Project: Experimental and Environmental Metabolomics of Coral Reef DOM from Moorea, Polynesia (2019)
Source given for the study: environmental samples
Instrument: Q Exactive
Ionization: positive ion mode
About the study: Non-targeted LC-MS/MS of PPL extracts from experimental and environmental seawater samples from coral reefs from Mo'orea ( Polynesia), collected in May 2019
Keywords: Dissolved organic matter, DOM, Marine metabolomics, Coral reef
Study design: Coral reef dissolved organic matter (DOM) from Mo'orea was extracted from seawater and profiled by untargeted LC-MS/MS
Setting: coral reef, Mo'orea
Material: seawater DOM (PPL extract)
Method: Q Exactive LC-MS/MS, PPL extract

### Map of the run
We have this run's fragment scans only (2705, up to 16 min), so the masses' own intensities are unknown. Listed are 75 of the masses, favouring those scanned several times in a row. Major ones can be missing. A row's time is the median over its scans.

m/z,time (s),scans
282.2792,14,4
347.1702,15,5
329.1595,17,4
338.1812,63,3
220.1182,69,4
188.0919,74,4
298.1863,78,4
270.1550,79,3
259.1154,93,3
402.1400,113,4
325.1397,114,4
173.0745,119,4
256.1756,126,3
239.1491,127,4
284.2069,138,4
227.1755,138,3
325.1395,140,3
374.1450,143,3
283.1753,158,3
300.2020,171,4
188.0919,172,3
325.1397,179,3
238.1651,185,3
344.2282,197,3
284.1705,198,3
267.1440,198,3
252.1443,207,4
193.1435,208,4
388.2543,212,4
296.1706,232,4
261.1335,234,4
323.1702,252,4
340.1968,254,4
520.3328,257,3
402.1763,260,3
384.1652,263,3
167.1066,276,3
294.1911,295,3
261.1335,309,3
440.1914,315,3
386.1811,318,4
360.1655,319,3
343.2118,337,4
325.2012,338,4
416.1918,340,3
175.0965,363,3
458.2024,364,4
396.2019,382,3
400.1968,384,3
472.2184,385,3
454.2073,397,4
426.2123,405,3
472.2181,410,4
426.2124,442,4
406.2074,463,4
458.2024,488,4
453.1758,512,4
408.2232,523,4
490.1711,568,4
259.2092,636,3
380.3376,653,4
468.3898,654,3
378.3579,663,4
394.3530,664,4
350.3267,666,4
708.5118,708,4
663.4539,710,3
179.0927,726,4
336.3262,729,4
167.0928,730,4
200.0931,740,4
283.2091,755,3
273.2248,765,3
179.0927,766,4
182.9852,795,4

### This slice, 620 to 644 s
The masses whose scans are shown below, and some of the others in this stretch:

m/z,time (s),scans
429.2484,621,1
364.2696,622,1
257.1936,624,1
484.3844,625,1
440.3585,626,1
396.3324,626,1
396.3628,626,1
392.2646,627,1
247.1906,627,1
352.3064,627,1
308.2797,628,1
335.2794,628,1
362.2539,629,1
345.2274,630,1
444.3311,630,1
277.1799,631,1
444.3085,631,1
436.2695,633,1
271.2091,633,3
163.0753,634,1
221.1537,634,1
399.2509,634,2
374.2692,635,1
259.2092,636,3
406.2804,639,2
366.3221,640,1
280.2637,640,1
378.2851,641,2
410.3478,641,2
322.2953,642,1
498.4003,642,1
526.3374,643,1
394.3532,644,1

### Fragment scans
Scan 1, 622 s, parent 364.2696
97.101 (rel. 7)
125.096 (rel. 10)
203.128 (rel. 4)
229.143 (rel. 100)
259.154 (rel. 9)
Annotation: Likely formula C18H34O6 ([M+NH4]+, ion C18H38NO6+). Much of the strong signal is not assigned to this ion.

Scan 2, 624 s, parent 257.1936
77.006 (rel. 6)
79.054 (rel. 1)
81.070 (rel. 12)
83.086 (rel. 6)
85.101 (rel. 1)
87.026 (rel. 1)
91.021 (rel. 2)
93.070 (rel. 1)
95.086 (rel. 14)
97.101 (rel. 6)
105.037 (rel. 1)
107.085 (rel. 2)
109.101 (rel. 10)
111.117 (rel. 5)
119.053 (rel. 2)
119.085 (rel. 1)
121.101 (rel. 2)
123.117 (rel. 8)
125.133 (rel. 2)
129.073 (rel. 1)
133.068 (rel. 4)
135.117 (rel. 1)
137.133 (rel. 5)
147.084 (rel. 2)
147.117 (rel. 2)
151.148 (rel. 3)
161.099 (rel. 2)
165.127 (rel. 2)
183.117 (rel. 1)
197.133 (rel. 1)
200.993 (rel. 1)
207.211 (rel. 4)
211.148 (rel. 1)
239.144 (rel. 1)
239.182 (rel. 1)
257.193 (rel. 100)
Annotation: Composition C15H29OS+; not identified further. (p = 0.95).
Peak formulas, by exact mass:
- 257.193 precursor
- 207.211 C15H27+ loss of H2OS
- 165.127 C11H17O+
- 161.099 C8H17OS+ loss of C7H12
- 151.148 C11H19+
- 147.084 C7H15OS+
- 137.133 C10H17+
- 135.117 C10H15+
- 133.068 C6H13OS+
- 129.073 C7H13S+
- 125.133 C9H17+
- 123.117 C9H15+
- 121.101 C9H13+
- 119.085 C9H11+
- 119.053 C5H11OS+
- 111.117 C8H15+
- 109.101 C8H13+
- 107.085 C8H11+
- 105.037 C4H9OS+
- 97.101 C7H13+
- 95.086 C7H11+
- 93.070 C7H9+
- 91.021 C3H7OS+
- 87.026 C4H7S+
- 85.101 C6H13+
- 83.086 C6H11+
- 81.070 C6H9+
- 79.054 C6H7+
- 77.006 C2H5OS+

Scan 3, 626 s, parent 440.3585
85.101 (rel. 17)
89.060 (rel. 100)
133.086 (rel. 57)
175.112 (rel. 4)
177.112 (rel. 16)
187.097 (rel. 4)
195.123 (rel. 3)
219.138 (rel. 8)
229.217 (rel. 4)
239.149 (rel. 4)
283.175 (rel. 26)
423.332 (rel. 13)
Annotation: Likely formula C22H46O7 ([M+NH4]+, ion C22H50NO7+). (p = 0.98).
Peak formulas, by exact mass:
- 423.332 C22H47O7+ loss of NH3
- 283.175 C12H27O7+
- 229.217 C14H29O2+
- 219.138 C14H19O2+
- 177.112 C8H17O4+
- 133.086 C6H13O3+
- 89.060 C4H9O2+
- 85.101 C6H13+
Ranked candidates for C22H46O7 [M+NH4]+:
- CCCCCCCCCCOCCOCCOCCOCCOCCOCCO, p=45%
- CC(C)CCCCCCCOCCOCCOCCOCCOCCOCCO, p=6%
- other, p=49%

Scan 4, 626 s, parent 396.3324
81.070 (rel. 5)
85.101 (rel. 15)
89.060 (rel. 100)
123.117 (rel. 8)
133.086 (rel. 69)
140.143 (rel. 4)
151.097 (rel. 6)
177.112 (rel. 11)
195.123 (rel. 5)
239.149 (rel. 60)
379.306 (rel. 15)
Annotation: Likely formula C20H42O6 ([M+NH4]+, ion C20H46NO6+). (p = 0.95).
Peak formulas, by exact mass:
- 379.306 C20H43O6+ loss of NH3
- 239.149 C10H23O6+
- 195.123 C8H19O5+
- 177.112 C8H17O4+
- 151.097 C6H15O4+
- 133.086 C6H13O3+
- 123.117 C9H15+
- 89.060 C4H9O2+
- 85.101 C6H13+
- 81.070 C6H9+
Ranked candidates for C20H42O6 [M+NH4]+:
- 2-[2-[2-[2-(2-decoxyethoxy)ethoxy]ethoxy]ethoxy]ethanol, CCCCCCCCCCOCCOCCOCCOCCOCCO, p=52%
- CCCCC(C)CCCCOCCOCCOCCOCCOCCO, p=6%
- CCCCCCC(C)CCOCCOCCOCCOCCOCCO, p=5%
- CC(C)CCCCCCCOCCOCCOCCOCCOCCO, p=4%
- CCCCCC(C)CCCOCCOCCOCCOCCOCCO, p=4%
- other, p=29%

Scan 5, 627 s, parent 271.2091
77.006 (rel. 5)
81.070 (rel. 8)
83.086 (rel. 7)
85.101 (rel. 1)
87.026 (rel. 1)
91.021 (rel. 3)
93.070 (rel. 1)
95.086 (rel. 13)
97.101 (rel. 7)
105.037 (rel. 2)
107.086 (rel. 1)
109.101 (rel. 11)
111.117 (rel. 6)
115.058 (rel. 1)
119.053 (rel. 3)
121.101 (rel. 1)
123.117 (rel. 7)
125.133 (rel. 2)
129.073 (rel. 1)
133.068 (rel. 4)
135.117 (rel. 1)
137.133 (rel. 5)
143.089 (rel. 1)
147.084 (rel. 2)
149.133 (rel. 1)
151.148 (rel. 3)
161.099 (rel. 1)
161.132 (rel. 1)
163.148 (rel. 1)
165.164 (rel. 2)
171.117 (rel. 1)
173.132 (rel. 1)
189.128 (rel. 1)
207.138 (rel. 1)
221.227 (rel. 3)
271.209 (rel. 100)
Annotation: Likely formula C16H30OS ([M+H]+, ion C16H31OS+). (p = 0.88).
Peak formulas, by exact mass:
- 271.209 precursor
- 221.227 C16H29+ loss of H2OS
- 165.164 C12H21+
- 163.148 C12H19+
- 161.099 C8H17OS+
- 151.148 C11H19+
- 149.133 C11H17+
- 147.084 C7H15OS+
- 143.089 C8H15S+
- 137.133 C10H17+
- 135.117 C10H15+
- 133.068 C6H13OS+
- 129.073 C7H13S+
- 125.133 C9H17+
- 123.117 C9H15+
- 121.101 C9H13+
- 119.053 C5H11OS+
- 115.058 C6H11S+
- 111.117 C8H15+
- 109.101 C8H13+
- 107.086 C8H11+
- 105.037 C4H9OS+
- 97.101 C7H13+
- 95.086 C7H11+
- 93.070 C7H9+
- 91.021 C3H7OS+
- 87.026 C4H7S+
- 85.101 C6H13+
- 83.086 C6H11+
- 81.070 C6H9+
- 77.006 C2H5OS+

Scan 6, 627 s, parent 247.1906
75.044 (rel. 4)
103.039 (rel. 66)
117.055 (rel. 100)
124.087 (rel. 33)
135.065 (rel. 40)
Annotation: Likely formula C13H26O4 ([M+H]+, ion C13H27O4+). (p = 0.93).
Peak formulas, by exact mass:
- 135.065 C5H11O4+
- 117.055 C5H9O3+
- 103.039 C4H7O3+
- 75.044 C3H7O2+

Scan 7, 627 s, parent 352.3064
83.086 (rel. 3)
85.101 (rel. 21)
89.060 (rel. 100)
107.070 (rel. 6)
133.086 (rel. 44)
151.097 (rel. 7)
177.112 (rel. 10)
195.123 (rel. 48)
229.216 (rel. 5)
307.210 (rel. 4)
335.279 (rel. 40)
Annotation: Likely formula C18H38O5 ([M+NH4]+, ion C18H42NO5+). (p = 0.99).
Peak formulas, by exact mass:
- 335.279 C18H39O5+ loss of NH3
- 195.123 C8H19O5+
- 151.097 C6H15O4+
- 107.070 C4H11O3+
- 85.101 C6H13+
Ranked candidates for C18H38O5 [M+NH4]+:
- 2-[2-[2-(2-decoxyethoxy)ethoxy]ethoxy]ethanol, CCCCCCCCCCOCCOCCOCCOCCO, p=37%
- 2-[2-[2-[2-(8-methylnonoxy)ethoxy]ethoxy]ethoxy]ethanol, CC(C)CCCCCCCOCCOCCOCCOCCO, p=5%
- other, p=58%

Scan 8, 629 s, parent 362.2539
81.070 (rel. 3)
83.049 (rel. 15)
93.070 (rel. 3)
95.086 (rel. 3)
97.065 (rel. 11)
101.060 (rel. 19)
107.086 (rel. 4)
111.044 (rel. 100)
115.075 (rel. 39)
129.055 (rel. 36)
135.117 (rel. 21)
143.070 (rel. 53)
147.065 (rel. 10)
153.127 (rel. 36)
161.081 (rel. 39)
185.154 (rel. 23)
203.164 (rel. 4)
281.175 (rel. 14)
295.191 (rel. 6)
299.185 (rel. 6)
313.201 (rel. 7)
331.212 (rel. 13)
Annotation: Composition C18H36NO6+; not identified further. (p = 1.00).
Peak formulas, by exact mass:
- 331.212 C17H31O6+ loss of CH5N
- 313.201 C17H29O5+
- 299.185 C16H27O5+
- 295.191 C17H27O4+
- 281.175 C16H25O4+
- 203.164 C11H23O3+
- 185.154 C11H21O2+
- 161.081 C7H13O4+
- 153.127 C10H17O+
- 147.065 C6H11O4+
- 143.070 C7H11O3+
- 135.117 C10H15+
- 129.055 C6H9O3+
- 115.075 C6H11O2+
- 111.044 C6H7O2+
- 101.060 C5H9O2+
- 97.065 C6H9O+
- 83.049 C5H7O+

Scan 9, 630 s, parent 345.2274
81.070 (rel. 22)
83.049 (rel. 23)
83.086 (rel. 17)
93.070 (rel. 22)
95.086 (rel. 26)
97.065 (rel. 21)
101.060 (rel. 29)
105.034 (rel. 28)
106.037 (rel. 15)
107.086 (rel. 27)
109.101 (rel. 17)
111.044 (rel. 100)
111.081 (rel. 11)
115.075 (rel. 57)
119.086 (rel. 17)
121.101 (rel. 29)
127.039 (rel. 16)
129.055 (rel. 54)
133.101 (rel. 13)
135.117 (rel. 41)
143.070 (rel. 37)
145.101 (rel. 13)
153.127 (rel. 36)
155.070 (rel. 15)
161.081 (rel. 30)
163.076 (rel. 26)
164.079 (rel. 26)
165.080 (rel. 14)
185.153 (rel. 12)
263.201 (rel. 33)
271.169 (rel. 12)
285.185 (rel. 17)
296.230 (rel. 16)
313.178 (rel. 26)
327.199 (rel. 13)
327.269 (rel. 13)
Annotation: Likely formula C18H32O6 ([M+H]+, ion C18H33O6+). (p = 0.98).
Peak formulas, by exact mass:
- 263.201 C17H27O2+
- 185.153 C11H21O2+
- 163.076 C10H11O2+
- 161.081 C7H13O4+
- 155.070 C8H11O3+
- 153.127 C10H17O+
- 145.101 C11H13+
- 143.070 C7H11O3+
- 135.117 C10H15+
- 133.101 C10H13+
- 129.055 C6H9O3+
- 127.039 C6H7O3+
- 121.101 C9H13+
- 119.086 C9H11+
- 115.075 C6H11O2+
- 111.081 C7H11O+
- 111.044 C6H7O2+
- 109.101 C8H13+
- 107.086 C8H11+
- 105.034 C7H5O+
- 101.060 C5H9O2+
- 97.065 C6H9O+
- 95.086 C7H11+
- 93.070 C7H9+
- 83.086 C6H11+
- 83.049 C5H7O+
- 81.070 C6H9+

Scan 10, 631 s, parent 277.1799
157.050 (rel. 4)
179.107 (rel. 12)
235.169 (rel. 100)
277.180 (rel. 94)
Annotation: Composition C17H25O3+; not identified further. (p = 0.99).
Peak formulas, by exact mass:
- 277.180 precursor
- 235.169 C15H23O2+ loss of C2H2O
- 179.107 C11H15O2+ loss of C6H10O

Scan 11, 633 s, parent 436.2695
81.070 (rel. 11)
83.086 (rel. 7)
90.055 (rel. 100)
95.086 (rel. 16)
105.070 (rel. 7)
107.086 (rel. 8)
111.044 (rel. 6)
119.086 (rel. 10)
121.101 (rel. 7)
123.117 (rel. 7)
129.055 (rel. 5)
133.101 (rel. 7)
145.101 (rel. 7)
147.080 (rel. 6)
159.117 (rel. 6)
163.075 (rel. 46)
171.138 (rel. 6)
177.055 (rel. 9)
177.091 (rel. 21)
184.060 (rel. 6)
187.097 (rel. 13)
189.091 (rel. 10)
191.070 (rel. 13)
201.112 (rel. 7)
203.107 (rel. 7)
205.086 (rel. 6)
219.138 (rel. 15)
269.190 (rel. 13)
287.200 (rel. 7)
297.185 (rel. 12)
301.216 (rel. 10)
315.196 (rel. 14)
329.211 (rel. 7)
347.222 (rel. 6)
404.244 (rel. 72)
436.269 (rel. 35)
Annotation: Likely formula C24H37NO6 ([M+H]+, ion C24H38NO6+). (p = 0.94).
Peak formulas, by exact mass:
- 436.269 precursor
- 404.244 C23H34NO5+ loss of CH4O
- 347.222 C21H31O4+ loss of C3H7NO2
- 329.211 C21H29O3+
- 315.196 C20H27O3+
- 301.216 C20H29O2+
- 287.200 C19H27O2+
- 269.190 C19H25O+
- 219.138 C14H19O2+
- 205.086 C12H13O3+
- 203.107 C13H15O2+
- 201.112 C10H17O4+
- 191.070 C11H11O3+
- 189.091 C12H13O2+
- 187.097 C9H15O4+
- 184.060 C8H10NO4+
- 177.091 C11H13O2+
- 177.055 C10H9O3+
- 171.138 C10H19O2+
- 163.075 C10H11O2+
- 159.117 C12H15+
- 147.080 C10H11O+
- 145.101 C11H13+
- 133.101 C10H13+
- 129.055 C6H9O3+
- 123.117 C9H15+
- 121.101 C9H13+
- 119.086 C9H11+
- 111.044 C6H7O2+
- 107.086 C8H11+
- 105.070 C8H9+
- 95.086 C7H11+
- 90.055 C3H8NO2+
- 83.086 C6H11+
- 81.070 C6H9+

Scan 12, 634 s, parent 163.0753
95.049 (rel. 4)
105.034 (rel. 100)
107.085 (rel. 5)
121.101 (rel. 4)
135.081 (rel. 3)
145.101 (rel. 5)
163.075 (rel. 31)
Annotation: Composition C10H11O2+; not identified further. (p = 1.00).
Peak formulas, by exact mass:
- 163.075 precursor
- 107.085 C8H11+ loss of C2O2
- 105.034 C7H5O+ loss of C3H6O
- 95.049 C6H7O+ loss of C4H4O

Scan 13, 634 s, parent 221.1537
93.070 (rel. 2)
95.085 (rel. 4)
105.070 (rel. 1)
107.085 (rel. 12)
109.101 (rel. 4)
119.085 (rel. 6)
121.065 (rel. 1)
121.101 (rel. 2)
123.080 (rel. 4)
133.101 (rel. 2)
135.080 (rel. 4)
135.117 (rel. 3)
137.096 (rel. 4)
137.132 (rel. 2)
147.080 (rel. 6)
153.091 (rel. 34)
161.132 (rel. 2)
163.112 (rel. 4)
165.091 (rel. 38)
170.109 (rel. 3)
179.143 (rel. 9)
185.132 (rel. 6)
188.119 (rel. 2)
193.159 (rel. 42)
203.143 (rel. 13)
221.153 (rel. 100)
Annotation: Composition C14H21O2+; not identified further. (p = 1.00).
Peak formulas, by exact mass:
- 221.153 precursor
- 203.143 C14H19O+ loss of H2O
- 193.159 C13H21O+ loss of CO
- 185.132 C14H17+ loss of 2 H2O
- 179.143 C12H19O+ loss of C2H2O
- 165.091 C10H13O2+ loss of C4H8
- 163.112 C11H15O+ loss of C3H6O
- 161.132 C12H17+ loss of C2H4O2
- 153.091 C9H13O2+ loss of C5H8
- 147.080 C10H11O+ loss of C4H10O
- 137.132 C10H17+ loss of C4H4O2
- 137.096 C9H13O+ loss of C5H8O
- 135.117 C10H15+ loss of C4H6O2
- 135.080 C9H11O+ loss of C5H10O
- 133.101 C10H13+ loss of C4H8O2
- 123.080 C8H11O+ loss of C6H10O
- 121.101 C9H13+
- 119.085 C9H11+
- 109.101 C8H13+
- 107.085 C8H11+
- 95.085 C7H11+
- 93.070 C7H9+

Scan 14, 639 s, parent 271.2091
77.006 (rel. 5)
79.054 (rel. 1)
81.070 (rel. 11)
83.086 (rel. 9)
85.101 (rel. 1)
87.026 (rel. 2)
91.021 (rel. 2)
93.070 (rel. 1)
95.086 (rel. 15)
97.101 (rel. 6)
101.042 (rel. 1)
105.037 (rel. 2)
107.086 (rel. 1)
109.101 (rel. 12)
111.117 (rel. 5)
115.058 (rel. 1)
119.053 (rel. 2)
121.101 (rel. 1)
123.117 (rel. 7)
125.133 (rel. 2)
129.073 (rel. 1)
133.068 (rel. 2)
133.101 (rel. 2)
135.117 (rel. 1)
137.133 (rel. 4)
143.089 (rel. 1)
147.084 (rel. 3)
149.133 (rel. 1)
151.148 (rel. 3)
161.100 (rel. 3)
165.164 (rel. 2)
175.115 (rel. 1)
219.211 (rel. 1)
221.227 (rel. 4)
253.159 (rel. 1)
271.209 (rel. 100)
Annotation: Likely formula C16H30OS ([M+H]+, ion C16H31OS+). (p = 0.88).
Peak formulas, by exact mass:
- 271.209 precursor
- 221.227 C16H29+ loss of H2OS
- 219.211 C16H27+
- 175.115 C9H19OS+ loss of C7H12
- 165.164 C12H21+
- 161.100 C8H17OS+
- 151.148 C11H19+
- 149.133 C11H17+
- 147.084 C7H15OS+
- 143.089 C8H15S+
- 137.133 C10H17+
- 135.117 C10H15+
- 133.101 C10H13+
- 133.068 C6H13OS+
- 129.073 C7H13S+
- 125.133 C9H17+
- 123.117 C9H15+
- 121.101 C9H13+
- 119.053 C5H11OS+
- 115.058 C6H11S+
- 111.117 C8H15+
- 109.101 C8H13+
- 107.086 C8H11+
- 105.037 C4H9OS+
- 101.042 C5H9S+
- 97.101 C7H13+
- 95.086 C7H11+
- 93.070 C7H9+
- 91.021 C3H7OS+
- 87.026 C4H7S+
- 85.101 C6H13+
- 83.086 C6H11+
- 81.070 C6H9+
- 79.054 C6H7+
- 77.006 C2H5OS+

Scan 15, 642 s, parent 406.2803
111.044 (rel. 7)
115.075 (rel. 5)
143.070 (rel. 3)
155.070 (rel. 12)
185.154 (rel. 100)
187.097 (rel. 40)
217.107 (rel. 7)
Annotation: Best ion formula, uncertain: C20H40NO7+. (p = 0.56).
Peak formulas, by exact mass:
- 217.107 C10H17O5+
- 187.097 C9H15O4+
- 185.154 C11H21O2+
- 155.070 C8H11O3+
- 115.075 C6H11O2+
- 111.044 C6H7O2+

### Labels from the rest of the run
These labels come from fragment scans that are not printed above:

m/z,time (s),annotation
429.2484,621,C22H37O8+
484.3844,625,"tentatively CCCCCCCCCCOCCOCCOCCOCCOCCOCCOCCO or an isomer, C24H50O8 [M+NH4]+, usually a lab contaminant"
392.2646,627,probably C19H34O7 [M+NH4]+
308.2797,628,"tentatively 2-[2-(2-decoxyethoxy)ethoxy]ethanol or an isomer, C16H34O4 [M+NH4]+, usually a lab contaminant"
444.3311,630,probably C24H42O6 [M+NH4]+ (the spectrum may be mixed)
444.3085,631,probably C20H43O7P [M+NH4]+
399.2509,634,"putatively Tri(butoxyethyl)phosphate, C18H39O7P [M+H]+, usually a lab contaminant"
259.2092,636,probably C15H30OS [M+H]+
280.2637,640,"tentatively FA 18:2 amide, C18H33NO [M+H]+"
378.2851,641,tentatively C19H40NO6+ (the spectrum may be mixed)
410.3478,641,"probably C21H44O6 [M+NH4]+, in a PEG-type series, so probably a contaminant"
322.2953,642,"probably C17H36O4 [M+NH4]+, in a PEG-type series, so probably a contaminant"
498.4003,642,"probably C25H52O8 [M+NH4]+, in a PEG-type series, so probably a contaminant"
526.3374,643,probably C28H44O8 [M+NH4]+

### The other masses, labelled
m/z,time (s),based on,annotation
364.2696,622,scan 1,probably C18H34O6 [M+NH4]+ (the spectrum may be mixed)
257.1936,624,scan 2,C15H29OS+
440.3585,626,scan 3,"probably C22H46O7 [M+NH4]+, in a PEG-type series, so probably a contaminant"
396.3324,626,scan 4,"probably C20H42O6 [M+NH4]+, in a PEG-type series, so probably a contaminant"
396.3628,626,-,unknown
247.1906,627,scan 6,probably C13H26O4 [M+H]+
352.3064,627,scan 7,"probably C18H38O5 [M+NH4]+, in a PEG-type series, so probably a contaminant"
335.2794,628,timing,"probably [M+H]+ of the molecule that gives 352.3064 (C18H38O5), in a PEG-type series, so probably a contaminant"
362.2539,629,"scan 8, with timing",probably [M+NH4]+ of the molecule that gives 345.2274 (C18H32O6)
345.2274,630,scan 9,probably C18H32O6 [M+H]+
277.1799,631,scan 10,C17H25O3+
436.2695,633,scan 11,probably C24H37NO6 [M+H]+
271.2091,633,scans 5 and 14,probably C16H30OS [M+H]+
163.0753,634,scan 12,C10H11O2+
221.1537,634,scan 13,C14H21O2+
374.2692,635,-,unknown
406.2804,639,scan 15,tentatively C20H40NO7+
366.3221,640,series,"probably a PEG-type polymer or detergent, in a series with steps of C2H4O"
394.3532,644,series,"probably a PEG-type polymer or detergent, in a series with steps of C2H4O"

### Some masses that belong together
- At 627 s, 2 masses probably come from one molecule, C18H38O5, in a PEG-type series, so probably a contaminant: 352.3064 [M+NH4]+ and 335.2794 [M+H]+.
- At 630 s, 2 masses probably come from one molecule, C18H32O6: 345.2274 [M+H]+ and 362.2539 [M+NH4]+.